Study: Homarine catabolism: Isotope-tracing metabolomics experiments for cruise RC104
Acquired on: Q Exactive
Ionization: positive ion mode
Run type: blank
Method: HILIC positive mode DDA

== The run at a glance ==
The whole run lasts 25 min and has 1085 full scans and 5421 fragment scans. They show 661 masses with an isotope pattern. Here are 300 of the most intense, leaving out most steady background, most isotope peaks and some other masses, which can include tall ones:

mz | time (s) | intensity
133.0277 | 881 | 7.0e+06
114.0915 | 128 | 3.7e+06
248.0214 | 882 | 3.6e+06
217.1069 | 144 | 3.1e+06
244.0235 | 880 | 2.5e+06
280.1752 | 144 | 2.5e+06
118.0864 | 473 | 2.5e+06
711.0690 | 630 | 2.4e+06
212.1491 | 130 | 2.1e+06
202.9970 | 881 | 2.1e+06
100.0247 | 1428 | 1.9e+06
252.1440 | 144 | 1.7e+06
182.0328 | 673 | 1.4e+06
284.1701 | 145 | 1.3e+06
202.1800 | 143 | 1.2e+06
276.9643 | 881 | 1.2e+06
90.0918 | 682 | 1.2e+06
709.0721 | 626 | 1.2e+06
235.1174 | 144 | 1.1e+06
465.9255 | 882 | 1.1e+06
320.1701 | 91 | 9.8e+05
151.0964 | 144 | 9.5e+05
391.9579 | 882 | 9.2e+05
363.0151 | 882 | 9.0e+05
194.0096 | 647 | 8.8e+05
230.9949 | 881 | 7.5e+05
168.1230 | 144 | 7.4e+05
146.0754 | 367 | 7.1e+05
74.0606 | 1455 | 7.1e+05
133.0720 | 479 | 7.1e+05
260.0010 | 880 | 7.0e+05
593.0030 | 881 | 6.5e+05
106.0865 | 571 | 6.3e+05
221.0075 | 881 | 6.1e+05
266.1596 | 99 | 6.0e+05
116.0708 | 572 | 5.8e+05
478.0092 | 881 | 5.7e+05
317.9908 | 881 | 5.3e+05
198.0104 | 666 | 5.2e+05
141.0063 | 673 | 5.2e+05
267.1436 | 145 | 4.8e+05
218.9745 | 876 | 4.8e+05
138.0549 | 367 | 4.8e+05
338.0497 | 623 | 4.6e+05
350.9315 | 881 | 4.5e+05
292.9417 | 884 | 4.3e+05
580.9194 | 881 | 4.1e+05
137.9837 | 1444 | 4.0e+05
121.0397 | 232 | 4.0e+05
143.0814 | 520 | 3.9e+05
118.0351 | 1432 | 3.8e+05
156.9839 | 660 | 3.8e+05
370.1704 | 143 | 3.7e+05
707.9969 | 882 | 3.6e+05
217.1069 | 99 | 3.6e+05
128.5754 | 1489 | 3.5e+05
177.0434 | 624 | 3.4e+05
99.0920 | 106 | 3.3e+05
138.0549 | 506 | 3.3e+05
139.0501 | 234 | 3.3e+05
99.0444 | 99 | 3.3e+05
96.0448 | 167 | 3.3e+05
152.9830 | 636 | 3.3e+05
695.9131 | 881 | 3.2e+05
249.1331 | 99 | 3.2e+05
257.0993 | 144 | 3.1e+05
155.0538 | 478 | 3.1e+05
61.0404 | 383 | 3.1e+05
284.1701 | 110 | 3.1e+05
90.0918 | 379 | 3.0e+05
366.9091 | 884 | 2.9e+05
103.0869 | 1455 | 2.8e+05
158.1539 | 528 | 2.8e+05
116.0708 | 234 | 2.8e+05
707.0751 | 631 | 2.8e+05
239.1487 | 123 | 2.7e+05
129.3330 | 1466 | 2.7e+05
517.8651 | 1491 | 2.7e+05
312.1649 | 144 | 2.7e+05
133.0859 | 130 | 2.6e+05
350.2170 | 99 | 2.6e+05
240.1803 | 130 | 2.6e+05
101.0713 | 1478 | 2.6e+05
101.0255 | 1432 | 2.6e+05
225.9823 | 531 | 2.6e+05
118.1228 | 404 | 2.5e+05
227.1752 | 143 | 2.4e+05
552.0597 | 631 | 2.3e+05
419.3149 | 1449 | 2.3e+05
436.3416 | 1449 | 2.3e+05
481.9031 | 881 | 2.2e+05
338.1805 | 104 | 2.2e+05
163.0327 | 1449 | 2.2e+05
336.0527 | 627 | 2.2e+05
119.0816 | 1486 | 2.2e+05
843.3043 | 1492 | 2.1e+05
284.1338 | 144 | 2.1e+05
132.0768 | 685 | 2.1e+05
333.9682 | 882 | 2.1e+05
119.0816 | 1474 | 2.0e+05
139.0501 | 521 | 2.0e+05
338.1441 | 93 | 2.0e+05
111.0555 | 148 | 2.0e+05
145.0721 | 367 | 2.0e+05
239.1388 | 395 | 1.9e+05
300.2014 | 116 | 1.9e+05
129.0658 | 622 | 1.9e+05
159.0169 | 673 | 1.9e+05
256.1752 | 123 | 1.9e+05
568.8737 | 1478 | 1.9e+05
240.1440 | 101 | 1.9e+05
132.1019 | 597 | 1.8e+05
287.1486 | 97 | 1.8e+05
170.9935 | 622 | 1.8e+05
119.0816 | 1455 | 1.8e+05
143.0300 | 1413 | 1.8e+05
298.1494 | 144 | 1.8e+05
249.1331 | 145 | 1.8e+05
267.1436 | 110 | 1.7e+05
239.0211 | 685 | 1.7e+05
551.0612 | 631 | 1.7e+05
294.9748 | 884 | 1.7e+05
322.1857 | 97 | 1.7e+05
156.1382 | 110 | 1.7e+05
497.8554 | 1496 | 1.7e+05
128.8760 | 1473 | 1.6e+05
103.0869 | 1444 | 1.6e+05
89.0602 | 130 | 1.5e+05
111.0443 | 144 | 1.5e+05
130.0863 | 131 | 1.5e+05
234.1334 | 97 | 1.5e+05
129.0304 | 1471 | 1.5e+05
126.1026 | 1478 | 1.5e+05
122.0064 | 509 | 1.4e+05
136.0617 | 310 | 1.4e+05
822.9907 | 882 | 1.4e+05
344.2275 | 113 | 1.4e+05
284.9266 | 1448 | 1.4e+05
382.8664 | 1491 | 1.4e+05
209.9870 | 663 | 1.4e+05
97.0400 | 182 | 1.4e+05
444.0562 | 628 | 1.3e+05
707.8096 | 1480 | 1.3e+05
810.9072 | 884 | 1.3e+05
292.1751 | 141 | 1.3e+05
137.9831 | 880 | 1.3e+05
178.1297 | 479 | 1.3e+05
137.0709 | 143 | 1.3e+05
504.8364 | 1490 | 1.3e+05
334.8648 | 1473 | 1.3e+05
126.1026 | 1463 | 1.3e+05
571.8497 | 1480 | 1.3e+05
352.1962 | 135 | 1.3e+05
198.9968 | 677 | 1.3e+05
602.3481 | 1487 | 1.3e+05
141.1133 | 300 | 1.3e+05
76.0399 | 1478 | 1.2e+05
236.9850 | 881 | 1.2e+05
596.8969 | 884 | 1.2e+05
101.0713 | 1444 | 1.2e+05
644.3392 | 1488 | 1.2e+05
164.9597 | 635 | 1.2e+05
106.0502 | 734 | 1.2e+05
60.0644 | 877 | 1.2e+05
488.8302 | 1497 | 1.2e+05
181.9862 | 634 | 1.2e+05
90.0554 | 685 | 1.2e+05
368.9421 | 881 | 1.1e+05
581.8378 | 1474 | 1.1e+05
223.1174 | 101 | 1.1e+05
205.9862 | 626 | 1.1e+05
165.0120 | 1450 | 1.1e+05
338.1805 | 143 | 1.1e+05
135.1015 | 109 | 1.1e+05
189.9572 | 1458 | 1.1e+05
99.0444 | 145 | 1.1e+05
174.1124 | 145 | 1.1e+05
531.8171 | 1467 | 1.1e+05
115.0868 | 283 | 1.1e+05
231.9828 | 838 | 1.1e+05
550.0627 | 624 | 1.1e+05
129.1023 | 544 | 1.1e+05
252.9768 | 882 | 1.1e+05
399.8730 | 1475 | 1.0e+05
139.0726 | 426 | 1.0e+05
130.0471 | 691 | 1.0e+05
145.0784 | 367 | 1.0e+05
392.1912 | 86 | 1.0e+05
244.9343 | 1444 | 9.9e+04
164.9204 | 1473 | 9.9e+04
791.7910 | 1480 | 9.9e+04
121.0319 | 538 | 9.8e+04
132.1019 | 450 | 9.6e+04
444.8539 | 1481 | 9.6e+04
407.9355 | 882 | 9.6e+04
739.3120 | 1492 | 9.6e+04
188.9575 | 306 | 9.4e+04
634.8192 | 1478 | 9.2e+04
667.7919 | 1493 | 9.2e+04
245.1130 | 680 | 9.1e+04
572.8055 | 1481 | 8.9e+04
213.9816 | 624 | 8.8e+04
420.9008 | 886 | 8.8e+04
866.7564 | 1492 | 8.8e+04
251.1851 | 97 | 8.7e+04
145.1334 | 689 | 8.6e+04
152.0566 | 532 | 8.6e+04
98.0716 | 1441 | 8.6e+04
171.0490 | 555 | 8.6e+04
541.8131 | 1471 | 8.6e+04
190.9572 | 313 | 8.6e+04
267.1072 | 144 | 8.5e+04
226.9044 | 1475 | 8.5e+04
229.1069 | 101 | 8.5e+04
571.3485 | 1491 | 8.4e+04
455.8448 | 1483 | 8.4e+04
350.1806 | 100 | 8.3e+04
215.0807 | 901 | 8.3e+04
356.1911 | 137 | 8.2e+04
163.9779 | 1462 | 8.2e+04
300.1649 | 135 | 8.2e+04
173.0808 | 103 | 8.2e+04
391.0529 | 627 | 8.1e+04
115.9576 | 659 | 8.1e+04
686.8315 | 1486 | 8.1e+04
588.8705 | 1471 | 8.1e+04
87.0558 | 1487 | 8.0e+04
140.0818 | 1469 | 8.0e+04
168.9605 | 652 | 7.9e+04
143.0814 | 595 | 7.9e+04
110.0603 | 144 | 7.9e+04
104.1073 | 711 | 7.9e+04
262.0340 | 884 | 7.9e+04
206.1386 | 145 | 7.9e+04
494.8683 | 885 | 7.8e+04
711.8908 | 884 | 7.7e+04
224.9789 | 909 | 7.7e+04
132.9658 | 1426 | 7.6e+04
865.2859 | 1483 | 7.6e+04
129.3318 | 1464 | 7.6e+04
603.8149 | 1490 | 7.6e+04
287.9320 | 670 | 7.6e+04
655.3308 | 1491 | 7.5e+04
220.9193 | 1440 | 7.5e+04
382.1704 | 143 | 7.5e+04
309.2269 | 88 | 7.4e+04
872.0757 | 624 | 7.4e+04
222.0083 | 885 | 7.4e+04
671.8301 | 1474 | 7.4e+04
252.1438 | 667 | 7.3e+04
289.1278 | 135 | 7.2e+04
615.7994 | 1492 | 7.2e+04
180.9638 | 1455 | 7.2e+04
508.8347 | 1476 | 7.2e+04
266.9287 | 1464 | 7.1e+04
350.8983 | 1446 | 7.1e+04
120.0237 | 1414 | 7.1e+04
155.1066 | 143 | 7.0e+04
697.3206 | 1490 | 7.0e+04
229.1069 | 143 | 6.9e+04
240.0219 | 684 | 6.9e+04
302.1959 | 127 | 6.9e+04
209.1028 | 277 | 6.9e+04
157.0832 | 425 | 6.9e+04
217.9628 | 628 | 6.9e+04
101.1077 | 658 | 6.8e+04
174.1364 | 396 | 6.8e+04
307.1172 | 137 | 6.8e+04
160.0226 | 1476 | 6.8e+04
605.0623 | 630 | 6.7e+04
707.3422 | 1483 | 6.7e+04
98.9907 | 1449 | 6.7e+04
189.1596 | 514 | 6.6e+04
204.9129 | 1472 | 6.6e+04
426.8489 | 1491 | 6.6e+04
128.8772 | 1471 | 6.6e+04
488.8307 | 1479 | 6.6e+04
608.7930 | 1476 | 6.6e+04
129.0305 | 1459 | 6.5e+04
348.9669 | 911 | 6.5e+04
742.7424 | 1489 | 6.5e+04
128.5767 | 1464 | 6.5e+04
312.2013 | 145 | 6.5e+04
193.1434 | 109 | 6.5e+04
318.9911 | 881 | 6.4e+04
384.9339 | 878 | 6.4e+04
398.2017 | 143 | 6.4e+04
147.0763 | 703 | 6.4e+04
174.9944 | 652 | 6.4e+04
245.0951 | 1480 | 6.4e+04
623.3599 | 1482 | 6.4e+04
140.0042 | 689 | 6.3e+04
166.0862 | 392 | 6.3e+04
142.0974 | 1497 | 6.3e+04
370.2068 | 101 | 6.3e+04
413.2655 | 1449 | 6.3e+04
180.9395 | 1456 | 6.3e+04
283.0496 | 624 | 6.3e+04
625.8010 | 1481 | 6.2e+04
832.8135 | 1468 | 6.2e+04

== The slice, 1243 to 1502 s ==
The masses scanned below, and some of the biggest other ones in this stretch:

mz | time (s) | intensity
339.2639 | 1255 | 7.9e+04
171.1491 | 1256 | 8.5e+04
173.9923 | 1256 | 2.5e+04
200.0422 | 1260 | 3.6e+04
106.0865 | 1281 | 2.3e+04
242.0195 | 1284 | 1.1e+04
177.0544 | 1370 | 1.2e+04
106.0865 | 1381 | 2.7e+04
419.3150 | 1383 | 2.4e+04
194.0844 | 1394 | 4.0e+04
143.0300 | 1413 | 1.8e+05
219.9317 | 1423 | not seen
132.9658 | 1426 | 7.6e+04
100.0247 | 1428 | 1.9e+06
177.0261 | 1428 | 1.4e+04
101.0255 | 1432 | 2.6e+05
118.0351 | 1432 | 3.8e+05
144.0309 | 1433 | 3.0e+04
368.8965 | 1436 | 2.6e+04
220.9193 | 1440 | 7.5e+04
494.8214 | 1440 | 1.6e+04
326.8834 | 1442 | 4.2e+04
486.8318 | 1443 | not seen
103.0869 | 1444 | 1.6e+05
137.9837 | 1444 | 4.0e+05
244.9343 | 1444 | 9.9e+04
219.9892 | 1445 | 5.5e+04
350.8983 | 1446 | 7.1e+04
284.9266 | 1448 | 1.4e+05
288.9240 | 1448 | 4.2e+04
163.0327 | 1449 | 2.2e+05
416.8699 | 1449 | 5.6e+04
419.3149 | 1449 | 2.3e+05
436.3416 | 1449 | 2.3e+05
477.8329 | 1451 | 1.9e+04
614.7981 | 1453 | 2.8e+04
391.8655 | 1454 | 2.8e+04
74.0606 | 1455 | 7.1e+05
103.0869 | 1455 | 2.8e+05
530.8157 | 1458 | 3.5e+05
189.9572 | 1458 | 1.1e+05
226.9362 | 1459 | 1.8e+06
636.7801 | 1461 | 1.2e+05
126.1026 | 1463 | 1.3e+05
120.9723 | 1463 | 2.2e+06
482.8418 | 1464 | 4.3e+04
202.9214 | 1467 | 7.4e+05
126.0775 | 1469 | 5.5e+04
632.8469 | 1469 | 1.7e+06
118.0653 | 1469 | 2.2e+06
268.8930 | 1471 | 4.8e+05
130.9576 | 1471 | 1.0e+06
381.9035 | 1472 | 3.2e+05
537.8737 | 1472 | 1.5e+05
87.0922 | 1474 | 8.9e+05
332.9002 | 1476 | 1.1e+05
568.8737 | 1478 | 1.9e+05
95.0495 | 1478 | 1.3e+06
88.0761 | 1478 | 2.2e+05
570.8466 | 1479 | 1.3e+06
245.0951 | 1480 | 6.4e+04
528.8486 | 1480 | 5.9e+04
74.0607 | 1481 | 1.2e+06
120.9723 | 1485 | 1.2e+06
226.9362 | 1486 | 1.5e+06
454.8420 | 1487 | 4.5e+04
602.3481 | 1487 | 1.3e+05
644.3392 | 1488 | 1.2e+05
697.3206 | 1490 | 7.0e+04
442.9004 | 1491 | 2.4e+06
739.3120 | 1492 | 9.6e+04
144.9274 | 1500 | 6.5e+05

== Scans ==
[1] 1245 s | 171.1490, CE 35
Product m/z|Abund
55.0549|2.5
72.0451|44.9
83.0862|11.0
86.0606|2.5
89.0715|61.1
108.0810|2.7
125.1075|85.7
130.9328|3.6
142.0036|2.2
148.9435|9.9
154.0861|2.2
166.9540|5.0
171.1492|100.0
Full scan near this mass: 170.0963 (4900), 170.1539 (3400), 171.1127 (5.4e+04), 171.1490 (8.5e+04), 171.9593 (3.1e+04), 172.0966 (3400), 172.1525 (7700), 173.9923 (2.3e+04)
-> Likely formula C9H18N2O ([M+H]+, ion C9H19N2O+). Confidence 0.80.
Peak formulas, by exact mass:
72.0451 = C3H6NO+ (loss of C6H13N)
83.0862 = C6H11+ (loss of C3H8N2O)
89.0715 = C3H9N2O+ (loss of C6H10)
125.1075 = C7H13N2+ (loss of C2H6O)
171.1492 = C9H19N2O+ precursor

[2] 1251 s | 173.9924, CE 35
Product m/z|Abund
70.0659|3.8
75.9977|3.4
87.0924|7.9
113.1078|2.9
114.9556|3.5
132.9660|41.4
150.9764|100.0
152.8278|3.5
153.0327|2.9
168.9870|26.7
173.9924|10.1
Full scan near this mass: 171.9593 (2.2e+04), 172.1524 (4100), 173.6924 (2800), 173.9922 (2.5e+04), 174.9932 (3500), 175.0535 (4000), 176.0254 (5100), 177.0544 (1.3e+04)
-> Reads as inorganic or metal-containing ion. Confidence 0.80.

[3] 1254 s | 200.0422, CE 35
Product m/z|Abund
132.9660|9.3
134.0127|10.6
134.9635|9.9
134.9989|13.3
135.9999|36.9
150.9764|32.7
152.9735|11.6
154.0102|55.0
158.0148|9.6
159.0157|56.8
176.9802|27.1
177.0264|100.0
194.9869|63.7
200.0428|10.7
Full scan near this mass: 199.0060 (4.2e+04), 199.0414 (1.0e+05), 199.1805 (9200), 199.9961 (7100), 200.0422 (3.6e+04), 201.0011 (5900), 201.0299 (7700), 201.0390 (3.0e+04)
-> Not annotated.

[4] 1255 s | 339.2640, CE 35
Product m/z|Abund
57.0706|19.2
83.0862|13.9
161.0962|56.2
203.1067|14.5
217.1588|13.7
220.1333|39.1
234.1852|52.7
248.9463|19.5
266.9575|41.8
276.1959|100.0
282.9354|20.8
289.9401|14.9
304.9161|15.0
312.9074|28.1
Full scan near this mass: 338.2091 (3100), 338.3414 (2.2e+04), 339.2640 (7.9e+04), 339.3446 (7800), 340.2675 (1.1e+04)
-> Candidate ion formulas, none certain: C19H35N2O3+, score 0.35.

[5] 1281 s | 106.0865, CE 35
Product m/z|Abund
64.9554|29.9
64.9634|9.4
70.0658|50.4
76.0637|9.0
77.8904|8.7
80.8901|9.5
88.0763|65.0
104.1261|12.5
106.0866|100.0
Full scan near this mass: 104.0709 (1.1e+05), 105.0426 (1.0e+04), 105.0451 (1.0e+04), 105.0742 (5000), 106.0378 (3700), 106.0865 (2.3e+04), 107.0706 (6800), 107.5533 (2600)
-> The ion is C4H12NO2+. Another ion of the same compound would help confirm this. Confidence 0.94.
Peak formulas, by exact mass:
70.0658 = C4H8N+ (loss of 2 H2O)
88.0763 = C4H10NO+ (loss of H2O)
106.0866 = C4H12NO2+ precursor

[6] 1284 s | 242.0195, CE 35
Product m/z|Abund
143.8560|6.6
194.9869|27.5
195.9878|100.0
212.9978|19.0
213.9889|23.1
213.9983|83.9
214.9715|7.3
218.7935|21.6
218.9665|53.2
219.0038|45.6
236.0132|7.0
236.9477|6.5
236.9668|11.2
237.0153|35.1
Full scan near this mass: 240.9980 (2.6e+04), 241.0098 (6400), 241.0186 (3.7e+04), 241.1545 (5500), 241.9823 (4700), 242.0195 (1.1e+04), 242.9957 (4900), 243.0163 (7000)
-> Neutral losses: C2H4 to 213.9889.

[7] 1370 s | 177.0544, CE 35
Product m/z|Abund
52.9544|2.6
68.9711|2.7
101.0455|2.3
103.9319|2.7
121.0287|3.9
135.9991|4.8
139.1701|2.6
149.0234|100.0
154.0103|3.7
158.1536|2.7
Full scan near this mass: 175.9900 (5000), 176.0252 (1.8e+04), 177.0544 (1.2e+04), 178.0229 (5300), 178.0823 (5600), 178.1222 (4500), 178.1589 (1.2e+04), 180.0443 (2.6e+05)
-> The ion is C10H9O3+. A better scan would help confirm this. Confidence 0.94.
Peak formulas, by exact mass:
149.0234 = C8H5O3+ (loss of C2H4)

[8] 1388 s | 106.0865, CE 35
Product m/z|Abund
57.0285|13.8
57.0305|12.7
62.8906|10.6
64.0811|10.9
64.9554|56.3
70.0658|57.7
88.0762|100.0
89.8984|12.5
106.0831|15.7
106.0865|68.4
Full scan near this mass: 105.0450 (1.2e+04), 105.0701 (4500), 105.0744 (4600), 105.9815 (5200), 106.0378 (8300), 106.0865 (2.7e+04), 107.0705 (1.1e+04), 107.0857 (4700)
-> The ion is C4H12NO2+. Another ion of the same compound would help confirm this. Confidence 0.92.
Peak formulas, by exact mass:
70.0658 = C4H8N+ (loss of 2 H2O)
88.0762 = C4H10NO+ (loss of H2O)
106.0865 = C4H12NO2+ precursor

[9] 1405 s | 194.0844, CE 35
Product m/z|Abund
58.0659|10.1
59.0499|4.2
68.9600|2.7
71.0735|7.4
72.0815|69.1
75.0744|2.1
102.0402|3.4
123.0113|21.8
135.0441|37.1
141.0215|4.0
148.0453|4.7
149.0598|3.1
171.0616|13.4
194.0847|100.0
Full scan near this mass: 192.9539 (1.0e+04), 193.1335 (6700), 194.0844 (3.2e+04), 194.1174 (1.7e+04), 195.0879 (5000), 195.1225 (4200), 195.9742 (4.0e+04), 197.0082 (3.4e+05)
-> The ion is C7H16NO3S+. Another ion of the same compound would help confirm this. Confidence 0.97.
Peak formulas, by exact mass:
58.0659 = C3H8N+
59.0499 = C3H7O+
72.0815 = C4H10N+
123.0113 = C3H7O3S+ (loss of C4H9N)
194.0847 = C7H16NO3S+ precursor

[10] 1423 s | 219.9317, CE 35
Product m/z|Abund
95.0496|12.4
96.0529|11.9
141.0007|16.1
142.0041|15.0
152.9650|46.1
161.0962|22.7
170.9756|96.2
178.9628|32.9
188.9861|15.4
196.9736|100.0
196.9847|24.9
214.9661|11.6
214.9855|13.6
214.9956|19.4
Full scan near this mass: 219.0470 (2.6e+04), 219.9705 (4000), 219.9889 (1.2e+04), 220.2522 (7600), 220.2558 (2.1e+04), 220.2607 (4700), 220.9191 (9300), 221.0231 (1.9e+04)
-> Reads as inorganic or metal-containing ion. Confidence 0.65.

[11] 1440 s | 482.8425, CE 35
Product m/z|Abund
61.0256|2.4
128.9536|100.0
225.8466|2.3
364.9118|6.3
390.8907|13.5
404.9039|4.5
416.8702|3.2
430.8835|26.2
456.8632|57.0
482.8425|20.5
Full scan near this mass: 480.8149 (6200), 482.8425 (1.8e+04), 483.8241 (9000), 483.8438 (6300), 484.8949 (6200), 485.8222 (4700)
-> Reads as inorganic or metal-containing ion. Confidence 0.80.

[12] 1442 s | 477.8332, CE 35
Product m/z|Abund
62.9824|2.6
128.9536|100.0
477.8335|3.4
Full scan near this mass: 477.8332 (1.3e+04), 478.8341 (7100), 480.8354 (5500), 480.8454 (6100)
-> Reads as inorganic or metal-containing ion. Confidence 0.65.

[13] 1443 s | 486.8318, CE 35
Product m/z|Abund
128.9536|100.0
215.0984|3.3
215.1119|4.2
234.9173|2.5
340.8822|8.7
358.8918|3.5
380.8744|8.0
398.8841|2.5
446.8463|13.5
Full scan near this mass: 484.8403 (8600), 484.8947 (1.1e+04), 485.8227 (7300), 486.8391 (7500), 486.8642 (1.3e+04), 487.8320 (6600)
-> Reads as inorganic or metal-containing ion. Confidence 0.65.

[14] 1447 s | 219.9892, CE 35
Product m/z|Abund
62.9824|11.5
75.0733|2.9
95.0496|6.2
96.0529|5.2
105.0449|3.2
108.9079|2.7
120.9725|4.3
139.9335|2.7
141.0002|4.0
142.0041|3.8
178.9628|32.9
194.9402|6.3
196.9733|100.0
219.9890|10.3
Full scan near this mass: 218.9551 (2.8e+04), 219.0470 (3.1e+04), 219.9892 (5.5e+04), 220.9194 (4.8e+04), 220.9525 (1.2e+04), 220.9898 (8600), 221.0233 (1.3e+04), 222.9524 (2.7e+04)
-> Reads as inorganic or metal-containing ion. Confidence 0.80.

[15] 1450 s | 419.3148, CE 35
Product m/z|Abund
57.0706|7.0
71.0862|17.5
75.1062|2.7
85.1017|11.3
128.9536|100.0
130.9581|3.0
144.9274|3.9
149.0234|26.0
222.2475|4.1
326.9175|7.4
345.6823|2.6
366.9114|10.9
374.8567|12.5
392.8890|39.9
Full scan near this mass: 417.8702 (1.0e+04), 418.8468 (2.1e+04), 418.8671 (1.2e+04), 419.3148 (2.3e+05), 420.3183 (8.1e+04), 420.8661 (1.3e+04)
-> Tentative composition C26H43O4+. Much of the strong signal is not assigned to this ion.

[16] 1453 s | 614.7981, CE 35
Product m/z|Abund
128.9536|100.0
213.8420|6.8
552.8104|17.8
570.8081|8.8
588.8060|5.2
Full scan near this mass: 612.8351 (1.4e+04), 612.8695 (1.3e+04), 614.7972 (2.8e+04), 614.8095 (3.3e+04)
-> Reads as inorganic or metal-containing ion. Confidence 0.80. The spectrum may be mixed.

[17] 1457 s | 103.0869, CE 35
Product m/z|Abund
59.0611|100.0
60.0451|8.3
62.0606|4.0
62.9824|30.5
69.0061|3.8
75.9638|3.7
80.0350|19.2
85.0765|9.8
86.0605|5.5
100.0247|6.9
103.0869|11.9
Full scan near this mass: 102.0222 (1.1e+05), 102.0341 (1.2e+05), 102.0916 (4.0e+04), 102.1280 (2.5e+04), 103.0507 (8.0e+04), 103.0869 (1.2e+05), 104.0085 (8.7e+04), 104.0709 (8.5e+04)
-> Likely formula C4H10N2O ([M+H]+, ion C4H11N2O+). A better scan would help confirm this. Confidence 0.86.
Chance of each structure for C4H10N2O [M+H]+:
2,5-dimethyl-1,3,4-oxadiazolidine, CC1NNC(C)O1, p=0.08
3,5-dimethyl-1,2,4-oxadiazolidine, CC1NOC(C)N1, p=0.03
something else, p=0.89
Peak formulas, by exact mass:
59.0611 = C2H7N2+ (loss of C2H4O)
60.0451 = C2H6NO+ (loss of C2H5N)
85.0765 = C4H9N2+ (loss of H2O)
86.0605 = C4H8NO+ (loss of NH3)
103.0869 = C4H11N2O+ precursor

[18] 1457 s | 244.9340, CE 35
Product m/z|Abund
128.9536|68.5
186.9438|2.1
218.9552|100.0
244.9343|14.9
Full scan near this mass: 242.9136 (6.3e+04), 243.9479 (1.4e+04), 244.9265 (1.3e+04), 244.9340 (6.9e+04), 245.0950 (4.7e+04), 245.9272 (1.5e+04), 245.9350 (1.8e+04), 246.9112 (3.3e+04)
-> Reads as inorganic or metal-containing ion. Confidence 0.80.

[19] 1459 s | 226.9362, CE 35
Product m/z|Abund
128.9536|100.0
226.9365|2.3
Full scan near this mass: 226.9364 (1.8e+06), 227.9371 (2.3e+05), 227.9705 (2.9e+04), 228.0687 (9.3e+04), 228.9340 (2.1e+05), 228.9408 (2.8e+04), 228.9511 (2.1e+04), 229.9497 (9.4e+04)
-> Reads as inorganic or metal-containing ion. A better scan would help confirm this. Confidence 0.78.

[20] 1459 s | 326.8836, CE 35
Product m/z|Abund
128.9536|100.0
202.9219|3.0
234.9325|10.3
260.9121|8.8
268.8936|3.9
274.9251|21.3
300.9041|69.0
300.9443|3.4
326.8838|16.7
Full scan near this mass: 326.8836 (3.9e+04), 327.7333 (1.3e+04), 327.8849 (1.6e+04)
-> Reads as inorganic or metal-containing ion. Confidence 0.80.

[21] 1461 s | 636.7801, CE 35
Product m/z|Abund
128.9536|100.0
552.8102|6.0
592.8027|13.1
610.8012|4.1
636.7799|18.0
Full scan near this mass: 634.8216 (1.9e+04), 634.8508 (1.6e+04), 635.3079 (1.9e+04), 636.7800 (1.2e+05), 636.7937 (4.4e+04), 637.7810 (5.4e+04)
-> Reads as inorganic or metal-containing ion. Confidence 0.80.

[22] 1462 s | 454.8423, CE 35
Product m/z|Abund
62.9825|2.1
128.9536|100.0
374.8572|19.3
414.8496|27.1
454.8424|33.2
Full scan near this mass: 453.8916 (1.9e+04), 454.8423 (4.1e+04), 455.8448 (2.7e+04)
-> Reads as inorganic or metal-containing ion. Confidence 0.80.

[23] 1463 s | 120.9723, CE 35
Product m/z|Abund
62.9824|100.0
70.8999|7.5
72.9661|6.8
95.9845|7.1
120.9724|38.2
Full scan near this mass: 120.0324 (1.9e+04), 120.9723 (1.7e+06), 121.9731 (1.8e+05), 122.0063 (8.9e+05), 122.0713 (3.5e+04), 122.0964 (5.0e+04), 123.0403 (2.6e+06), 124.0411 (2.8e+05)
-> Reads as inorganic or metal-containing ion. Confidence 0.65.

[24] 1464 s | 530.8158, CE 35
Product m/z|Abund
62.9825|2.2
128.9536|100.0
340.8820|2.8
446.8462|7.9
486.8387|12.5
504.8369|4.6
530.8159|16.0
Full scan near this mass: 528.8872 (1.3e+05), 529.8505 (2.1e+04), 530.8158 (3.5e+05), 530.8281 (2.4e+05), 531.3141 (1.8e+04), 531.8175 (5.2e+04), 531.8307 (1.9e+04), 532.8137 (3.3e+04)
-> Reads as inorganic or metal-containing ion. Confidence 0.80.

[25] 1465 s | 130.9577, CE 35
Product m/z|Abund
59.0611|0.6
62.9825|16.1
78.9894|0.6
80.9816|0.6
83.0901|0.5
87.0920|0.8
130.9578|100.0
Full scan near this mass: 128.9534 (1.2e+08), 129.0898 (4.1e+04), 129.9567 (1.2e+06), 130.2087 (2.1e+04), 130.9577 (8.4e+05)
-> Reads as inorganic or metal-containing ion. Confidence 0.65.

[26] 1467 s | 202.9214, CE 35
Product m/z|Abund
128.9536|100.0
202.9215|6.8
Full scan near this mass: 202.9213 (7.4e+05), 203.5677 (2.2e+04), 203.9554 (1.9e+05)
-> Reads as inorganic or metal-containing ion. A better scan would help confirm this. Confidence 0.78.

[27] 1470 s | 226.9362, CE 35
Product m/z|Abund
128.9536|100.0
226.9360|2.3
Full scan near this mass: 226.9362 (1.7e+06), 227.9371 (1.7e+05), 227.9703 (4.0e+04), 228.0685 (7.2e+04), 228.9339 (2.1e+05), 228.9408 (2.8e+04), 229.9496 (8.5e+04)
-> Reads as inorganic or metal-containing ion. A better scan would help confirm this. Confidence 0.78.

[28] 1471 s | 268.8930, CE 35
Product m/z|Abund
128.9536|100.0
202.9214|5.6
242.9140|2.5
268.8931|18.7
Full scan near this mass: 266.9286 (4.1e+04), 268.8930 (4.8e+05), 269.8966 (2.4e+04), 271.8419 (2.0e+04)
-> Reads as inorganic or metal-containing ion. Confidence 0.80.

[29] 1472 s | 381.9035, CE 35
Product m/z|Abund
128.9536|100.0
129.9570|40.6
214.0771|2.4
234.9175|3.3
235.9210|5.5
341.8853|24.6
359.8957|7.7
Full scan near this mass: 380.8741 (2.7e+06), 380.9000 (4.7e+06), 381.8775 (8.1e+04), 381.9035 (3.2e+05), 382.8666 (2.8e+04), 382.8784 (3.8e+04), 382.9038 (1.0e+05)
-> Reads as inorganic or metal-containing ion. Confidence 0.80.

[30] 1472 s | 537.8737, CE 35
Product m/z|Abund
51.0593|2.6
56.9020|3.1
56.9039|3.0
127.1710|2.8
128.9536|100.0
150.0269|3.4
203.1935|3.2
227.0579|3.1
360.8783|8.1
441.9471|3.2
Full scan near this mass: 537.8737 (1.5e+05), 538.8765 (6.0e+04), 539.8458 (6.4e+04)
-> Reads as inorganic or metal-containing ion. Confidence 0.65.

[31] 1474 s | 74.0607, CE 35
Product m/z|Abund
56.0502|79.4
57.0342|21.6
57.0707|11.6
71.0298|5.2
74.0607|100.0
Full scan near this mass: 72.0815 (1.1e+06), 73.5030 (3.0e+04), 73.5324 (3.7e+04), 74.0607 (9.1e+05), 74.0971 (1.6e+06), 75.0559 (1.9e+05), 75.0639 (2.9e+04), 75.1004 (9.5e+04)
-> Tentative composition C3H8NO+. Confidence 0.89. The spectrum may be mixed.
Chance of each structure for C3H7NO [M+H]+:
2-aminoprop-2-en-1-ol, C=C(N)CO, p=0.15
N-Methylacetamide, CNC(C)=O, p=0.11
Propanamide, CCC(N)=O, p=0.09
3-aminoprop-2-en-1-ol, NC=CCO, p=0.08
Aminoacetone, CC(=O)CN, p=0.07
something else, p=0.50
Peak formulas, by exact mass:
56.0502 = C3H6N+ (loss of H2O)
57.0342 = C3H5O+ (loss of NH3)
74.0607 = C3H8NO+ precursor

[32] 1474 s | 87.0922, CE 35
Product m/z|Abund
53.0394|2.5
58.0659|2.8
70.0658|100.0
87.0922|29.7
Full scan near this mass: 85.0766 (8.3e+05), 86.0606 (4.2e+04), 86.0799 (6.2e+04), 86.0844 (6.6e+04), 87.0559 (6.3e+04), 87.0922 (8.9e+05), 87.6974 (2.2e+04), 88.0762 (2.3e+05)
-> Likely formula C4H10N2 ([M+H]+, ion C4H11N2+). Confidence 0.85.
Chance of each structure for C4H10N2 [M+H]+:
2-methylprop-1-ene-1,1-diamine, CC(C)=C(N)N, p=0.11
1-imino-2-methylpropan-2-amine, CC(C)(N)C=N, p=0.04
but-3-ene-1,1-diamine, C=CCC(N)N, p=0.04
2-(methylideneamino)propan-2-amine, C=NC(C)(C)N, p=0.04
pyrrolidin-3-amine, NC1CCNC1, p=0.03
something else, p=0.74
Peak formulas, by exact mass:
70.0658 = C4H8N+ (loss of NH3)
87.0922 = C4H11N2+ precursor

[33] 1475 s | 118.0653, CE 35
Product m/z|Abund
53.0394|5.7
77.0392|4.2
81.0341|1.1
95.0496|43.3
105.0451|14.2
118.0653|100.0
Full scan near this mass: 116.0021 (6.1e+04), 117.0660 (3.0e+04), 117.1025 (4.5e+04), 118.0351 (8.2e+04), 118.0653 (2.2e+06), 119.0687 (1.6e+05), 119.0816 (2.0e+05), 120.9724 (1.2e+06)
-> Tentative composition C8H8N+.

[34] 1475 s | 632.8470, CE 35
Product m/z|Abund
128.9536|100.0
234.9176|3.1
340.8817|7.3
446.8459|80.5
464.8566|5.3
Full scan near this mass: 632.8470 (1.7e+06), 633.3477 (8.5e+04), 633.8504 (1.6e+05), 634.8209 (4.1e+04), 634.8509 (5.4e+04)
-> Reads as inorganic or metal-containing ion. Confidence 0.80.

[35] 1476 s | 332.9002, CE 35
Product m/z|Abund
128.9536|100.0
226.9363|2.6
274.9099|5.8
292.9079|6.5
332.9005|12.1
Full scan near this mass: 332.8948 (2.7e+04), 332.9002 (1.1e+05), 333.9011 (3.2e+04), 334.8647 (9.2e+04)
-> Reads as inorganic or metal-containing ion. Confidence 0.80.

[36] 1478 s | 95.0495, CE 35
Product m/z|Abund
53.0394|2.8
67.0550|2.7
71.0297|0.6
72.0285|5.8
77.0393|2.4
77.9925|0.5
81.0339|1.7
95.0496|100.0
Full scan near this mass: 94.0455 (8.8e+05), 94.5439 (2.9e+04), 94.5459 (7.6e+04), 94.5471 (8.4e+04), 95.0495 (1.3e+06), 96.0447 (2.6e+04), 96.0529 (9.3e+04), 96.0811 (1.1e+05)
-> Tentative composition C6H7O+. Confidence 0.68.
Peak formulas, by exact mass:
53.0394 = C4H5+ (loss of C2H2O)
67.0550 = C5H7+ (loss of CO)
77.0393 = C6H5+ (loss of H2O)
81.0339 = C5H5O+ (loss of CH2)
95.0496 = C6H7O+ precursor

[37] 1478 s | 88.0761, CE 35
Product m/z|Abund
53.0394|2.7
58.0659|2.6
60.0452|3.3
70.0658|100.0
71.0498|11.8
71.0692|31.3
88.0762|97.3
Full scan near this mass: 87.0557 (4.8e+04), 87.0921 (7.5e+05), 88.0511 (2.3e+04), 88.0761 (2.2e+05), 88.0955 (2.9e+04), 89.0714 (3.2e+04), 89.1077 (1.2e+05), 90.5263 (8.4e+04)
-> Neutral losses: NH3 to 71.0498, H2O to 70.0658.

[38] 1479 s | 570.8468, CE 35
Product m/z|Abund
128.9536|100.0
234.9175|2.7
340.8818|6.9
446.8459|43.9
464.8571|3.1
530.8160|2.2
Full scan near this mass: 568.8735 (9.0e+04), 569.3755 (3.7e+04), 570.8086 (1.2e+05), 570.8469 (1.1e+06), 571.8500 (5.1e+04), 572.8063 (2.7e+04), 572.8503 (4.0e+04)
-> Reads as inorganic or metal-containing ion. Confidence 0.80.

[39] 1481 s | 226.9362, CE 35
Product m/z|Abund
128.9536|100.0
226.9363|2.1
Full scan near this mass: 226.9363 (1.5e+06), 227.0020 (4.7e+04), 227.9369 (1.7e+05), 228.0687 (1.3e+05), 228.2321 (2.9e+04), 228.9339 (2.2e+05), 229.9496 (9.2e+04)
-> Reads as inorganic or metal-containing ion. A better scan would help confirm this. Confidence 0.78.

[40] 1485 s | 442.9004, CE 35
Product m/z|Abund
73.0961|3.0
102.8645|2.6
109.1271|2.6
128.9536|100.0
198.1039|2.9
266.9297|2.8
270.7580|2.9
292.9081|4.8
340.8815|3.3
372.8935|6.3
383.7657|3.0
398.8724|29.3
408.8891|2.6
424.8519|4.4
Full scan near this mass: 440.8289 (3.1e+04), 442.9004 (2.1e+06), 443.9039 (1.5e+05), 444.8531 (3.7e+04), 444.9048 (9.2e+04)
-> Reads as inorganic or metal-containing ion. Confidence 0.80.

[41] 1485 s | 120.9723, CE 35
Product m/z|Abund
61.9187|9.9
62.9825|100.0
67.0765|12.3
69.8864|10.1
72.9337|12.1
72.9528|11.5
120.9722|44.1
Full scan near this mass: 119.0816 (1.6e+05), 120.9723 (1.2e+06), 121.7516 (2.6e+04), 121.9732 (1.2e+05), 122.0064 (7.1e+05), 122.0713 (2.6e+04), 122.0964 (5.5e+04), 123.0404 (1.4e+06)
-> Reads as inorganic or metal-containing ion. Confidence 0.65.

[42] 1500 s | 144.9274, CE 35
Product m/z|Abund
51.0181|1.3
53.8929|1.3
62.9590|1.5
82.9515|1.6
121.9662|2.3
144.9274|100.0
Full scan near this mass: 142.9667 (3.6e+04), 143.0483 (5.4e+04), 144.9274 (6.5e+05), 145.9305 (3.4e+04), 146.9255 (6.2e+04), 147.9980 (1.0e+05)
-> Reads as inorganic or metal-containing ion. Confidence 0.65.

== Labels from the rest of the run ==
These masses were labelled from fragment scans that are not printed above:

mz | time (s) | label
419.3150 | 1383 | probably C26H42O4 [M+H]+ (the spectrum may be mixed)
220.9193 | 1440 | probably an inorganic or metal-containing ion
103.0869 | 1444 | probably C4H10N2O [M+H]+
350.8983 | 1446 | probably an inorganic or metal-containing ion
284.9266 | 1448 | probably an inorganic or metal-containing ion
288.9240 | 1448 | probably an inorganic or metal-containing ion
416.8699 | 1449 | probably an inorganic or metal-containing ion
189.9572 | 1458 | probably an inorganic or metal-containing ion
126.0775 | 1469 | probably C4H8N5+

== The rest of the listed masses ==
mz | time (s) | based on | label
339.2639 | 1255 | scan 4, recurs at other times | unknown (perhaps background, or a peak's tail)
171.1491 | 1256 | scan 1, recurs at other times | probably C9H18N2O [M+H]+ (perhaps background, or a peak's tail)
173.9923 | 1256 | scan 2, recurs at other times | probably an inorganic or metal-containing ion (perhaps background, or a peak's tail)
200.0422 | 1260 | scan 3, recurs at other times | unknown (perhaps background, or a peak's tail)
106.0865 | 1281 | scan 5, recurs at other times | probably C4H12NO2+ (perhaps background, or a peak's tail)
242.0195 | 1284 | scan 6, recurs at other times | unknown (perhaps background, or a peak's tail)
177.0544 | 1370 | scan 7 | probably C10H9O3+
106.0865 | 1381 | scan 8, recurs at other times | probably C4H12NO2+ (perhaps background, or a peak's tail)
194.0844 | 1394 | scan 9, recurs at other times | probably C7H16NO3S+ (perhaps background, or a peak's tail)
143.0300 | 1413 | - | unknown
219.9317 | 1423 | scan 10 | probably an inorganic or metal-containing ion (not in the survey scan, so doubtful)
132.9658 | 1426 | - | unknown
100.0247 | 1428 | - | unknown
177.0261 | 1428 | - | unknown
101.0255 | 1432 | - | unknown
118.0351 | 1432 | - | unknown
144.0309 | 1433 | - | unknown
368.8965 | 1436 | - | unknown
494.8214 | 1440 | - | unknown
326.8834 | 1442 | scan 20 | probably an inorganic or metal-containing ion
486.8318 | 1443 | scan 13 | probably an inorganic or metal-containing ion (not in the survey scan, so doubtful)
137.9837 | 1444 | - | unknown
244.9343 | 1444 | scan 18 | probably an inorganic or metal-containing ion
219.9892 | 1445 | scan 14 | probably an inorganic or metal-containing ion
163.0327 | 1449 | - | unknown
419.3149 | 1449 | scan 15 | tentatively C26H43O4+ (the spectrum may be mixed)
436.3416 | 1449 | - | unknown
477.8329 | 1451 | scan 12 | probably an inorganic or metal-containing ion
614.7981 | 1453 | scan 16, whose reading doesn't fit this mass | unknown
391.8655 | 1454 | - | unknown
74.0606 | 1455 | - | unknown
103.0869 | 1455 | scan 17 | probably C4H10N2O [M+H]+
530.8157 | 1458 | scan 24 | probably an inorganic or metal-containing ion
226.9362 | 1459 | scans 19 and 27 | probably an inorganic or metal-containing ion
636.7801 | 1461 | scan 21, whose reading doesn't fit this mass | unknown
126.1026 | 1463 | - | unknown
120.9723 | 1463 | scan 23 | probably an inorganic or metal-containing ion
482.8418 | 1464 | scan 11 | probably an inorganic or metal-containing ion
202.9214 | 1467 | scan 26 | probably an inorganic or metal-containing ion
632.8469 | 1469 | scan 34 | probably an inorganic or metal-containing ion
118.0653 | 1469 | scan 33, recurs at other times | tentatively C8H8N+ (perhaps background, or a peak's tail)
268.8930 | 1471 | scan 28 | probably an inorganic or metal-containing ion
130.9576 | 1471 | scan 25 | probably an inorganic or metal-containing ion
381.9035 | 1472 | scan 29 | probably an inorganic or metal-containing ion
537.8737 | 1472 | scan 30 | probably an inorganic or metal-containing ion
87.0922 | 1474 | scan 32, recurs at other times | probably C4H10N2 [M+H]+ (perhaps background, or a peak's tail)
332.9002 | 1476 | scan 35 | probably an inorganic or metal-containing ion
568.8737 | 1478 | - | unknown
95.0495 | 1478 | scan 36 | tentatively C6H7O+
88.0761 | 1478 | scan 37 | unknown
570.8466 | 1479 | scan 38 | probably an inorganic or metal-containing ion
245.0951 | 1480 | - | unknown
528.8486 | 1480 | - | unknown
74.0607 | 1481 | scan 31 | tentatively C3H8NO+ (the spectrum may be mixed)
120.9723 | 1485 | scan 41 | probably an inorganic or metal-containing ion
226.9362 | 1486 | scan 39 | probably an inorganic or metal-containing ion
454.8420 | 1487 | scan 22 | probably an inorganic or metal-containing ion
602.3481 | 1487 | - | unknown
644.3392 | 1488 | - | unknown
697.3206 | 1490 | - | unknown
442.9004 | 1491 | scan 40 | probably an inorganic or metal-containing ion
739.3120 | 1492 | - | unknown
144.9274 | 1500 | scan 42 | probably an inorganic or metal-containing ion